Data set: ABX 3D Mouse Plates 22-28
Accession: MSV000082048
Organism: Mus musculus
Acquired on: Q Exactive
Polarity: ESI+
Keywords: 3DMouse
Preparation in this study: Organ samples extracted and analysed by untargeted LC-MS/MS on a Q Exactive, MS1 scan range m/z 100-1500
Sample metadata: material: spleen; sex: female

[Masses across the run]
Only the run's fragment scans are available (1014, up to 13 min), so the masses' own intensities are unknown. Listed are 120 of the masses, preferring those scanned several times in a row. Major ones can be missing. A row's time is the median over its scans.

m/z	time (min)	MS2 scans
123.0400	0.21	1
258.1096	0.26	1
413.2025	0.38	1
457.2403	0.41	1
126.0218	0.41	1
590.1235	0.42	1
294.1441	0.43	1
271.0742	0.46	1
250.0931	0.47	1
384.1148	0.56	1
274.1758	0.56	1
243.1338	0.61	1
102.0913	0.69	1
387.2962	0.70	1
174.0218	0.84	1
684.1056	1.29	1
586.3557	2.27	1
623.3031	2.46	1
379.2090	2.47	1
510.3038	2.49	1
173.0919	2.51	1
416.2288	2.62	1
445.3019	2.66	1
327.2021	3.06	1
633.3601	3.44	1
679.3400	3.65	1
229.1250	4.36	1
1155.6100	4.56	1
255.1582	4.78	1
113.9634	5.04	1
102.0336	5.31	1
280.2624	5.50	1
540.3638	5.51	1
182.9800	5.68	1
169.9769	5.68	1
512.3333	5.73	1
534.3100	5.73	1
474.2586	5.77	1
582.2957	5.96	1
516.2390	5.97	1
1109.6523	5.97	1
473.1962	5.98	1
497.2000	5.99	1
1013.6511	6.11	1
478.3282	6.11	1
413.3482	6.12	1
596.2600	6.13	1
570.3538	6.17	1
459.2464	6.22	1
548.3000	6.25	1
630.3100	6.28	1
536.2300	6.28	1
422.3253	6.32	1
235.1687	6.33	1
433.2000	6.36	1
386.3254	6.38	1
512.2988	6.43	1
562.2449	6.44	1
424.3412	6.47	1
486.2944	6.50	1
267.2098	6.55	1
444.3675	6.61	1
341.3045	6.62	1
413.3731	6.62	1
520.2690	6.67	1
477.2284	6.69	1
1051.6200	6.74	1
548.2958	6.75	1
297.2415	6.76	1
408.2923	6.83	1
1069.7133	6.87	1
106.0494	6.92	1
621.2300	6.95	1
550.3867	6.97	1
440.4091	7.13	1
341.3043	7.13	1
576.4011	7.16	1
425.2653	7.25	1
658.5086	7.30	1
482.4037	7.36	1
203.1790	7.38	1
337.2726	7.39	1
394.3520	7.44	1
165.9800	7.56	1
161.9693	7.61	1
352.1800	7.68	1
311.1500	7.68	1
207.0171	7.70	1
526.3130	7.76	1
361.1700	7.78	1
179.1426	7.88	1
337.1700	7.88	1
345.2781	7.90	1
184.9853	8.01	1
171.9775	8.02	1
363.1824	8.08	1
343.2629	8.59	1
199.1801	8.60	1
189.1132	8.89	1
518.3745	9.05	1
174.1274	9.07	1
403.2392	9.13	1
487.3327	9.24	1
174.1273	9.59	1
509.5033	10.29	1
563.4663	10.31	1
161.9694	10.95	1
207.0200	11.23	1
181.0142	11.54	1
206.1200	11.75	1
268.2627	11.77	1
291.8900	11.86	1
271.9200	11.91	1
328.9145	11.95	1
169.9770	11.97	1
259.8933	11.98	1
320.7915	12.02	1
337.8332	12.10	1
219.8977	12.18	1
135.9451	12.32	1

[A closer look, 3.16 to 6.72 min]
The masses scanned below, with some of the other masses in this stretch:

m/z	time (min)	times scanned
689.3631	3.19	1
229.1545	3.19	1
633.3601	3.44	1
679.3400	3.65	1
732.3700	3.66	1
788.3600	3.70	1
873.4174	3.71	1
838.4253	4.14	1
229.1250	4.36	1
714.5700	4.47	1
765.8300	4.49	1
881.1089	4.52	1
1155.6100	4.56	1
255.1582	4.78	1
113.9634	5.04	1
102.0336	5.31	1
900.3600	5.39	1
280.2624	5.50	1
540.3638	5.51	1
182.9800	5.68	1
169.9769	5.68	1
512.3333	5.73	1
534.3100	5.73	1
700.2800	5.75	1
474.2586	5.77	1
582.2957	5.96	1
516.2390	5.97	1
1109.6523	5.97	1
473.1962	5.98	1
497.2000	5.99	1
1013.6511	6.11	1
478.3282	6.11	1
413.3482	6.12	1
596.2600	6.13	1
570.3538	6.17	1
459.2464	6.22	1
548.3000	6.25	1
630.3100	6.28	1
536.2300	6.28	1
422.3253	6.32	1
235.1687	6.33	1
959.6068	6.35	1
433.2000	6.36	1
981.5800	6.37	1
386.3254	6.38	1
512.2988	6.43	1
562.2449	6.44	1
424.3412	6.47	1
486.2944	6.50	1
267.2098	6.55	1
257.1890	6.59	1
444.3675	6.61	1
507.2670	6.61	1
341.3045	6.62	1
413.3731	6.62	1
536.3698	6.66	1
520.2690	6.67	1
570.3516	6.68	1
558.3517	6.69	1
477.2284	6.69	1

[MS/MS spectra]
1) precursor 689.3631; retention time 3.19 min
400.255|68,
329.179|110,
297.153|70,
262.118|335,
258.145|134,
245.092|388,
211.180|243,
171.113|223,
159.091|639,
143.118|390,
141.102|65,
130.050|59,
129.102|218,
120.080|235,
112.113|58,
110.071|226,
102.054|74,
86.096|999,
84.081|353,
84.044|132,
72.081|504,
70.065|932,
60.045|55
Tentative composition C32H49N8O9+.
Peaks: 60.045 = C2H6NO+ | 70.065 = C4H8N+ | 72.081 = C4H10N+ | 84.044 = C4H6NO+ | 84.081 = C5H10N+ | 86.096 = C5H12N+ | 102.054 = C4H8NO2+ | 110.071 = C5H8N3+ | 112.113 = C7H14N+ | 120.080 = C8H10N+ | 129.102 = C6H13N2O+ | 130.050 = C5H8NO3+ | 141.102 = C7H13N2O+ | 143.118 = C7H15N2O+ | 159.091 = C10H11N2+ | 171.113 = C8H15N2O2+ | 211.180 = C12H23N2O+ | 245.092 = C13H13N2O3+ | 258.145 = C11H20N3O4+ | 262.118 = C13H16N3O3+ | 297.153 = C12H25O8+ | 329.179 = C13H29O9+

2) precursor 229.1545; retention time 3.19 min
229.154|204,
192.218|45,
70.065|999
Small ions: 70.065 C4H8N+. Often a marker: 70.065 (proline immonium); isomers are possible. Candidate ion formulas, none certain: C11H21N2O3+, score 0.49. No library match.

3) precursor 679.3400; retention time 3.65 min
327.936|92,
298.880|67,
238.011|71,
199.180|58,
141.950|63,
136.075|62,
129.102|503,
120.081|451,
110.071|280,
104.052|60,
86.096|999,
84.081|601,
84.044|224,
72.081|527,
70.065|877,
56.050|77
Small ions: 129.102 C6H13N2O+, 120.081 C8H10N+, 110.071 C5H8N3+, 86.096 C5H12N+, 84.081 C5H10N+, 84.044 C4H6NO+, 72.081 C4H10N+, 70.065 C4H8N+, 56.050 C3H6N+. Often a marker: 120.081 (phenylalanine immonium), 110.071 (histidine immonium), 86.096 (leucine or isoleucine immonium); isomers are possible. No confident formula. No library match.

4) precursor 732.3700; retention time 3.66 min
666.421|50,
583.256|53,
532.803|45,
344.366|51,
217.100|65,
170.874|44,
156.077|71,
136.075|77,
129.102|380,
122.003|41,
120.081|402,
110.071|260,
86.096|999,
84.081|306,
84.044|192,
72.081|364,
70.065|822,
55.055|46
Small ions: 156.077 C6H10N3O2+, 136.075 C8H10NO+, 120.081 C8H10N+, 110.071 C5H8N3+, 86.096 C5H12N+, 84.081 C5H10N+, 84.044 C4H6NO+, 72.081 C4H10N+, 70.065 C4H8N+. Often a marker: 120.081 (phenylalanine immonium), 110.071 (histidine immonium), 86.096 (leucine or isoleucine immonium); isomers are possible. Candidate ion formulas, none certain: C38H58N3O7S2+, score 0.08. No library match.

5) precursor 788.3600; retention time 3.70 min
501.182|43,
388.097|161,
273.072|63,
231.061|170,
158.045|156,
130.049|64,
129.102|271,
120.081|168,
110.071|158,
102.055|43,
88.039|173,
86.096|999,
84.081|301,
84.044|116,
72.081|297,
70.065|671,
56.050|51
Small ions: 158.045 C6H8NO4+, 130.049 C5H8NO3+, 129.102 C6H13N2O+, 120.081 C8H10N+, 110.071 C5H8N3+, 88.039 C3H6NO2+, 86.096 C5H12N+, 84.081 C5H10N+, 84.044 C4H6NO+, 72.081 C4H10N+, 70.065 C4H8N+, 56.050 C3H6N+. Often a marker: 120.081 (phenylalanine immonium), 110.071 (histidine immonium), 86.096 (leucine or isoleucine immonium); isomers are possible. No confident formula. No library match.

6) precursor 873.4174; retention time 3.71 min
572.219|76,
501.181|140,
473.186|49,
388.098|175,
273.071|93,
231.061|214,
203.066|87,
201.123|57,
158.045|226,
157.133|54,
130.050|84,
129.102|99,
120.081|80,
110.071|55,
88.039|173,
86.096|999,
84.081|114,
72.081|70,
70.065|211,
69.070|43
Small ions: 158.045 C6H8NO4+, 157.133 C8H17N2O+, 130.050 C5H8NO3+, 129.102 C6H13N2O+, 120.081 C8H10N+, 110.071 C5H8N3+, 88.039 C3H6NO2+, 86.096 C5H12N+, 84.081 C5H10N+, 72.081 C4H10N+, 70.065 C4H8N+. Often a marker: 86.096 (leucine or isoleucine immonium), 70.065 (proline immonium); isomers are possible. No confident formula. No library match.

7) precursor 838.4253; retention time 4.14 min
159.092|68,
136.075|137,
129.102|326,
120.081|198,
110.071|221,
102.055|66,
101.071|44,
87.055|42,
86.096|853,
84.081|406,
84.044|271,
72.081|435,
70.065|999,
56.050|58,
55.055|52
Small ions: 159.092 C10H11N2+, 136.075 C8H10NO+, 129.102 C6H13N2O+, 120.081 C8H10N+, 110.071 C5H8N3+, 102.055 C4H8NO2+, 86.096 C5H12N+, 84.081 C5H10N+, 84.044 C4H6NO+, 72.081 C4H10N+, 70.065 C4H8N+, 56.050 C3H6N+, 55.055 C4H7+. Often a marker: 120.081 (phenylalanine immonium), 110.071 (histidine immonium), 86.096 (leucine or isoleucine immonium); isomers are possible. No confident formula. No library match.

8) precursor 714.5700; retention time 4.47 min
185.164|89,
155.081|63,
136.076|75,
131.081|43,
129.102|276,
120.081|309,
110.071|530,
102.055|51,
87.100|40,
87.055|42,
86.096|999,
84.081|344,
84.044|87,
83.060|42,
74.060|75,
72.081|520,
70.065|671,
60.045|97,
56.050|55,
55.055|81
Small ions: 155.081 C7H11N2O2+, 136.076 C8H10NO+, 129.102 C6H13N2O+, 120.081 C8H10N+, 110.071 C5H8N3+, 102.055 C4H8NO2+, 86.096 C5H12N+, 84.081 C5H10N+, 84.044 C4H6NO+, 74.060 C3H8NO+, 72.081 C4H10N+, 70.065 C4H8N+, 60.045 C2H6NO+, 56.050 C3H6N+, 55.055 C4H7+. Often a marker: 120.081 (phenylalanine immonium), 110.071 (histidine immonium), 86.096 (leucine or isoleucine immonium); isomers are possible. No confident formula. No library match.

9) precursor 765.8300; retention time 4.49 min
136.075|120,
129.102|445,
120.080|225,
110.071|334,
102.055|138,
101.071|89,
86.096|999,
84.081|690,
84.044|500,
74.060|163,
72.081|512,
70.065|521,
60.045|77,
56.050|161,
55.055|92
Small ions: 136.075 C8H10NO+, 129.102 C6H13N2O+, 120.080 C8H10N+, 110.071 C5H8N3+, 102.055 C4H8NO2+, 101.071 C4H9N2O+, 86.096 C5H12N+, 84.081 C5H10N+, 84.044 C4H6NO+, 74.060 C3H8NO+, 72.081 C4H10N+, 70.065 C4H8N+, 60.045 C2H6NO+, 56.050 C3H6N+, 55.055 C4H7+. Often a marker: 120.080 (phenylalanine immonium), 110.071 (histidine immonium), 86.096 (leucine or isoleucine immonium); isomers are possible. No confident formula. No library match.

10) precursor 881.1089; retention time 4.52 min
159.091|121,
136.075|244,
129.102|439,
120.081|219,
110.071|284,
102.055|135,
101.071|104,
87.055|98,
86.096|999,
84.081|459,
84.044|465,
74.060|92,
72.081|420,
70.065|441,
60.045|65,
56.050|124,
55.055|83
Small ions: 159.091 C10H11N2+, 136.075 C8H10NO+, 129.102 C6H13N2O+, 120.081 C8H10N+, 110.071 C5H8N3+, 102.055 C4H8NO2+, 101.071 C4H9N2O+, 87.055 C3H7N2O+, 86.096 C5H12N+, 84.081 C5H10N+, 84.044 C4H6NO+, 74.060 C3H8NO+, 72.081 C4H10N+, 70.065 C4H8N+, 60.045 C2H6NO+, 56.050 C3H6N+, 55.055 C4H7+. Often a marker: 136.075 (tyrosine immonium), 120.081 (phenylalanine immonium), 110.071 (histidine immonium); isomers are possible. No confident formula. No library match.

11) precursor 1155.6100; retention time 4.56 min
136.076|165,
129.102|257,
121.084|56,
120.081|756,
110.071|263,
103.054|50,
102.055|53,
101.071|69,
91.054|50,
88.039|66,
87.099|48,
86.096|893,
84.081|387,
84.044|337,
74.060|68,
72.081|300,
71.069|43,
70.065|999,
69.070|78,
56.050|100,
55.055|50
Small ions: 136.076 C8H10NO+, 129.102 C6H13N2O+, 120.081 C8H10N+, 110.071 C5H8N3+, 103.054 C8H7+, 102.055 C4H8NO2+, 101.071 C4H9N2O+, 91.054 C7H7+, 88.039 C3H6NO2+, 86.096 C5H12N+, 84.081 C5H10N+, 84.044 C4H6NO+, 74.060 C3H8NO+, 72.081 C4H10N+, 70.065 C4H8N+, 69.070 C5H9+, 56.050 C3H6N+. Often a marker: 136.076 (tyrosine immonium), 120.081 (phenylalanine immonium), 110.071 (histidine immonium); isomers are possible. No confident formula. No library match.

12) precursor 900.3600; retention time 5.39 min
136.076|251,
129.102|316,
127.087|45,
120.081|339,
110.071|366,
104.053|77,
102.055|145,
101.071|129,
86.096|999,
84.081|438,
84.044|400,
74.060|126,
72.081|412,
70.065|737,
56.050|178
Small ions: 136.076 C8H10NO+, 129.102 C6H13N2O+, 120.081 C8H10N+, 110.071 C5H8N3+, 102.055 C4H8NO2+, 101.071 C4H9N2O+, 86.096 C5H12N+, 84.081 C5H10N+, 84.044 C4H6NO+, 74.060 C3H8NO+, 72.081 C4H10N+, 70.065 C4H8N+, 56.050 C3H6N+. Often a marker: 136.076 (tyrosine immonium), 120.081 (phenylalanine immonium), 110.071 (histidine immonium); isomers are possible. No confident formula. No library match.

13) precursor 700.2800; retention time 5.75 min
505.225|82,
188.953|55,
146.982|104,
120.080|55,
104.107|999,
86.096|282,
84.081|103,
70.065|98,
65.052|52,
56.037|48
Small ions: 120.080 C8H10N+, 104.107 C5H14NO+, 86.096 C5H12N+, 84.081 C5H10N+, 70.065 C4H8N+. Often a marker: 104.107 (choline), 86.096 (leucine or isoleucine immonium); isomers are possible. No confident formula. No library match.

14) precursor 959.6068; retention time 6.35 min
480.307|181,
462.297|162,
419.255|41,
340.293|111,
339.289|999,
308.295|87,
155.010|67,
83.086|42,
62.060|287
Tentative composition C46H93N2O14P2+.
Peaks: 62.060 = C2H8NO+ | 83.086 = C6H11+ | 155.010 = C3H8O5P+ | 308.295 = C20H38NO+ | 339.289 = C21H39O3+ | 462.297 = C23H45NO6P+ | 480.307 = C23H47NO7P+

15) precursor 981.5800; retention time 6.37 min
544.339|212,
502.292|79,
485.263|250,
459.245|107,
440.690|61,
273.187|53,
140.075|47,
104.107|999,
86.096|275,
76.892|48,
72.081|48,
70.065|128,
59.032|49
Small ions: 104.107 C5H14NO+, 86.096 C5H12N+, 70.065 C4H8N+. Often a marker: 104.107 (choline), 86.096 (leucine or isoleucine immonium); isomers are possible. No confident formula. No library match.

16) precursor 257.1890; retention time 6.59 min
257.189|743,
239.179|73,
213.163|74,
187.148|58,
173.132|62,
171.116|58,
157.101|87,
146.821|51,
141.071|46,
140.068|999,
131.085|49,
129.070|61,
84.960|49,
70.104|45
Ion formula C18H25O+; adduct and structure open. Much of the strong signal is not assigned to this ion.

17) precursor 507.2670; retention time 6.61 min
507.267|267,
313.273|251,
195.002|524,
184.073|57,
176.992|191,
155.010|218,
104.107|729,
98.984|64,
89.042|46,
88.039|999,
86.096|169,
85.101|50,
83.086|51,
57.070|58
Small ions: 104.107 C5H14NO+, 88.039 C3H6NO2+, 86.096 C5H12N+, 83.086 C6H11+, 57.070 C4H9+. Often a marker: 104.107 (choline); isomers are possible. No confident formula. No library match.

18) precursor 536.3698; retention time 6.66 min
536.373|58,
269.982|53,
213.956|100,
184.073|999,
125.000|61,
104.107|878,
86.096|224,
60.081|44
[M+H]+ of LPC 19:1, C27H54NO7P (rule-based lipid annotation).
Peaks: 60.081 = C3H10N+ | 86.096 = C5H12N+ | 104.107 = C5H14NO+ | 125.000 = C2H6O4P+ | 184.073 = C5H15NO4P+ | 536.373 = precursor

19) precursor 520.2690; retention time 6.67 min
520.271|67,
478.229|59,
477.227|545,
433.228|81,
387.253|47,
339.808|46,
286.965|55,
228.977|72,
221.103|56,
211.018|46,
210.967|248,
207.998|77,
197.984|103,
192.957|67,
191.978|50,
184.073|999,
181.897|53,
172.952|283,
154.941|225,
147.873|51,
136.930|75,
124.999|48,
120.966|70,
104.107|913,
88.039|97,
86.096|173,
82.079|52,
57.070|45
Small ions: 104.107 C5H14NO+, 88.039 C3H6NO2+, 86.096 C5H12N+. Often a marker: 104.107 (choline); isomers are possible. Candidate ion formulas, none certain: C26H43NNaO6S+, score 0.09. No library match.

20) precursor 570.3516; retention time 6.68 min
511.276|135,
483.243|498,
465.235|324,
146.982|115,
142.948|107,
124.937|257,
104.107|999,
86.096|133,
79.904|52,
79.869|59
Ion C28H54NNaO7P+, likely [M+Na]+ of C28H54NO7P; structure open.

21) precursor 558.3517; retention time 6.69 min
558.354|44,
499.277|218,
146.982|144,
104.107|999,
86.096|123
Appears at about the same time as scan 18, and together they fit one molecule, C27H54NO7P, as [M+H]+ there and [M+Na]+ here. Tentatively the lipid LPC 19:1 (C27H54NO7P, [M+Na]+).
Peaks: 86.096 = C5H12N+ | 104.107 = C5H14NO+ | 146.982 = C2H5NaO4P+ | 499.277 = C24H45NaO7P+ loss of C3H9N | 558.354 = precursor

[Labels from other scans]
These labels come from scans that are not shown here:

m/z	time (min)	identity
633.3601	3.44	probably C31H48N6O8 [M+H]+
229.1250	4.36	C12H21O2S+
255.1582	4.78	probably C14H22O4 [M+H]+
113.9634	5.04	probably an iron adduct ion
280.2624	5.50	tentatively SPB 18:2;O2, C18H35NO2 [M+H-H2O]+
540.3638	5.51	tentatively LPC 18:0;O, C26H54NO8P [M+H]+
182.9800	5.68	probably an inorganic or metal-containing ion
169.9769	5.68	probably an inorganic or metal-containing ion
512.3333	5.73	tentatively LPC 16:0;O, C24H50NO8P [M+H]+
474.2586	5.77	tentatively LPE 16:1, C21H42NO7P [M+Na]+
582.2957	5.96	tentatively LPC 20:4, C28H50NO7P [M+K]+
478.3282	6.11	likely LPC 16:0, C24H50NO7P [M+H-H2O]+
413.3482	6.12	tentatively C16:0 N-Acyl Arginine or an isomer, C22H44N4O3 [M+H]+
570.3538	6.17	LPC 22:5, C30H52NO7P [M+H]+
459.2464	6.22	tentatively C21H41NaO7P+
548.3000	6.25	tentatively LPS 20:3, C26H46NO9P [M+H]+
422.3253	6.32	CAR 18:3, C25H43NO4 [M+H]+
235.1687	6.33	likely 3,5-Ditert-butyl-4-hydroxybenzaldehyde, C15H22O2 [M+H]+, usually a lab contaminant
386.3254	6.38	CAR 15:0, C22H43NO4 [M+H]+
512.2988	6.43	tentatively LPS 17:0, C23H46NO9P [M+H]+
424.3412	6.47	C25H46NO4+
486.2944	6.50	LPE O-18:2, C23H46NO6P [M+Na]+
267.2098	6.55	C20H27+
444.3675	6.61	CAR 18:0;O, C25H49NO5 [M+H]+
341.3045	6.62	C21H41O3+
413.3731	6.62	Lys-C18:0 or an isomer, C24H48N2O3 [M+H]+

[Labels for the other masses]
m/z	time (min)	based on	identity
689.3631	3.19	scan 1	tentatively C32H49N8O9+
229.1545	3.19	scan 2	not assigned
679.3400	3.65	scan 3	not assigned
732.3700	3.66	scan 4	not assigned
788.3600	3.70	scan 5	not assigned
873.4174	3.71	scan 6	not assigned
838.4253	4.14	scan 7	not assigned
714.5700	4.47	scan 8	not assigned
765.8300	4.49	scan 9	not assigned
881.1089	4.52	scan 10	not assigned
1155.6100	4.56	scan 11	not assigned
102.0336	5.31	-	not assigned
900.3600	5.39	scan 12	not assigned
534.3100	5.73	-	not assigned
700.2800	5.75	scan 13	not assigned
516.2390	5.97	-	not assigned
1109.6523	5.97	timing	probably [2M+Na]+ of the molecule that gives 582.2957 (tentatively LPC 20:4)
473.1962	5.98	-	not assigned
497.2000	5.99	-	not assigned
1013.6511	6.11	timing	probably [2M+Na]+ of the molecule that gives 478.3282 (likely LPC 16:0)
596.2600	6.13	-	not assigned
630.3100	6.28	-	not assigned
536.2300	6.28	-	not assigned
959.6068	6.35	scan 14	tentatively C46H93N2O14P2+
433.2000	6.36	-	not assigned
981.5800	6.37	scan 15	not assigned
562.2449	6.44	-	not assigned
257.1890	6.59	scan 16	probably C18H25O+ (the spectrum may be mixed)
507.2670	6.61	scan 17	not assigned
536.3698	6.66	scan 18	LPC 19:1, C27H54NO7P [M+H]+
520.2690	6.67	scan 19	not assigned
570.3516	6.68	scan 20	probably C28H54NO7P [M+Na]+
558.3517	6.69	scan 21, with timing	probably [M+Na]+ of the molecule that gives 536.3698 (LPC 19:1)
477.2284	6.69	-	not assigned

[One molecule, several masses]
- At 5.96 min, 2 masses probably come from one molecule, tentatively LPC 20:4 (C28H50NO7P): 582.2957 [M+K]+ and 1109.6523 [2M+Na]+.
- At 6.11 min, 2 masses probably come from one molecule, likely LPC 16:0 (C24H50NO7P): 478.3282 [M+H-H2O]+ and 1013.6511 [2M+Na]+.
- At 6.66 min, 2 masses probably come from one molecule, LPC 19:1 (C27H54NO7P): 536.3698 [M+H]+ and 558.3517 [M+Na]+.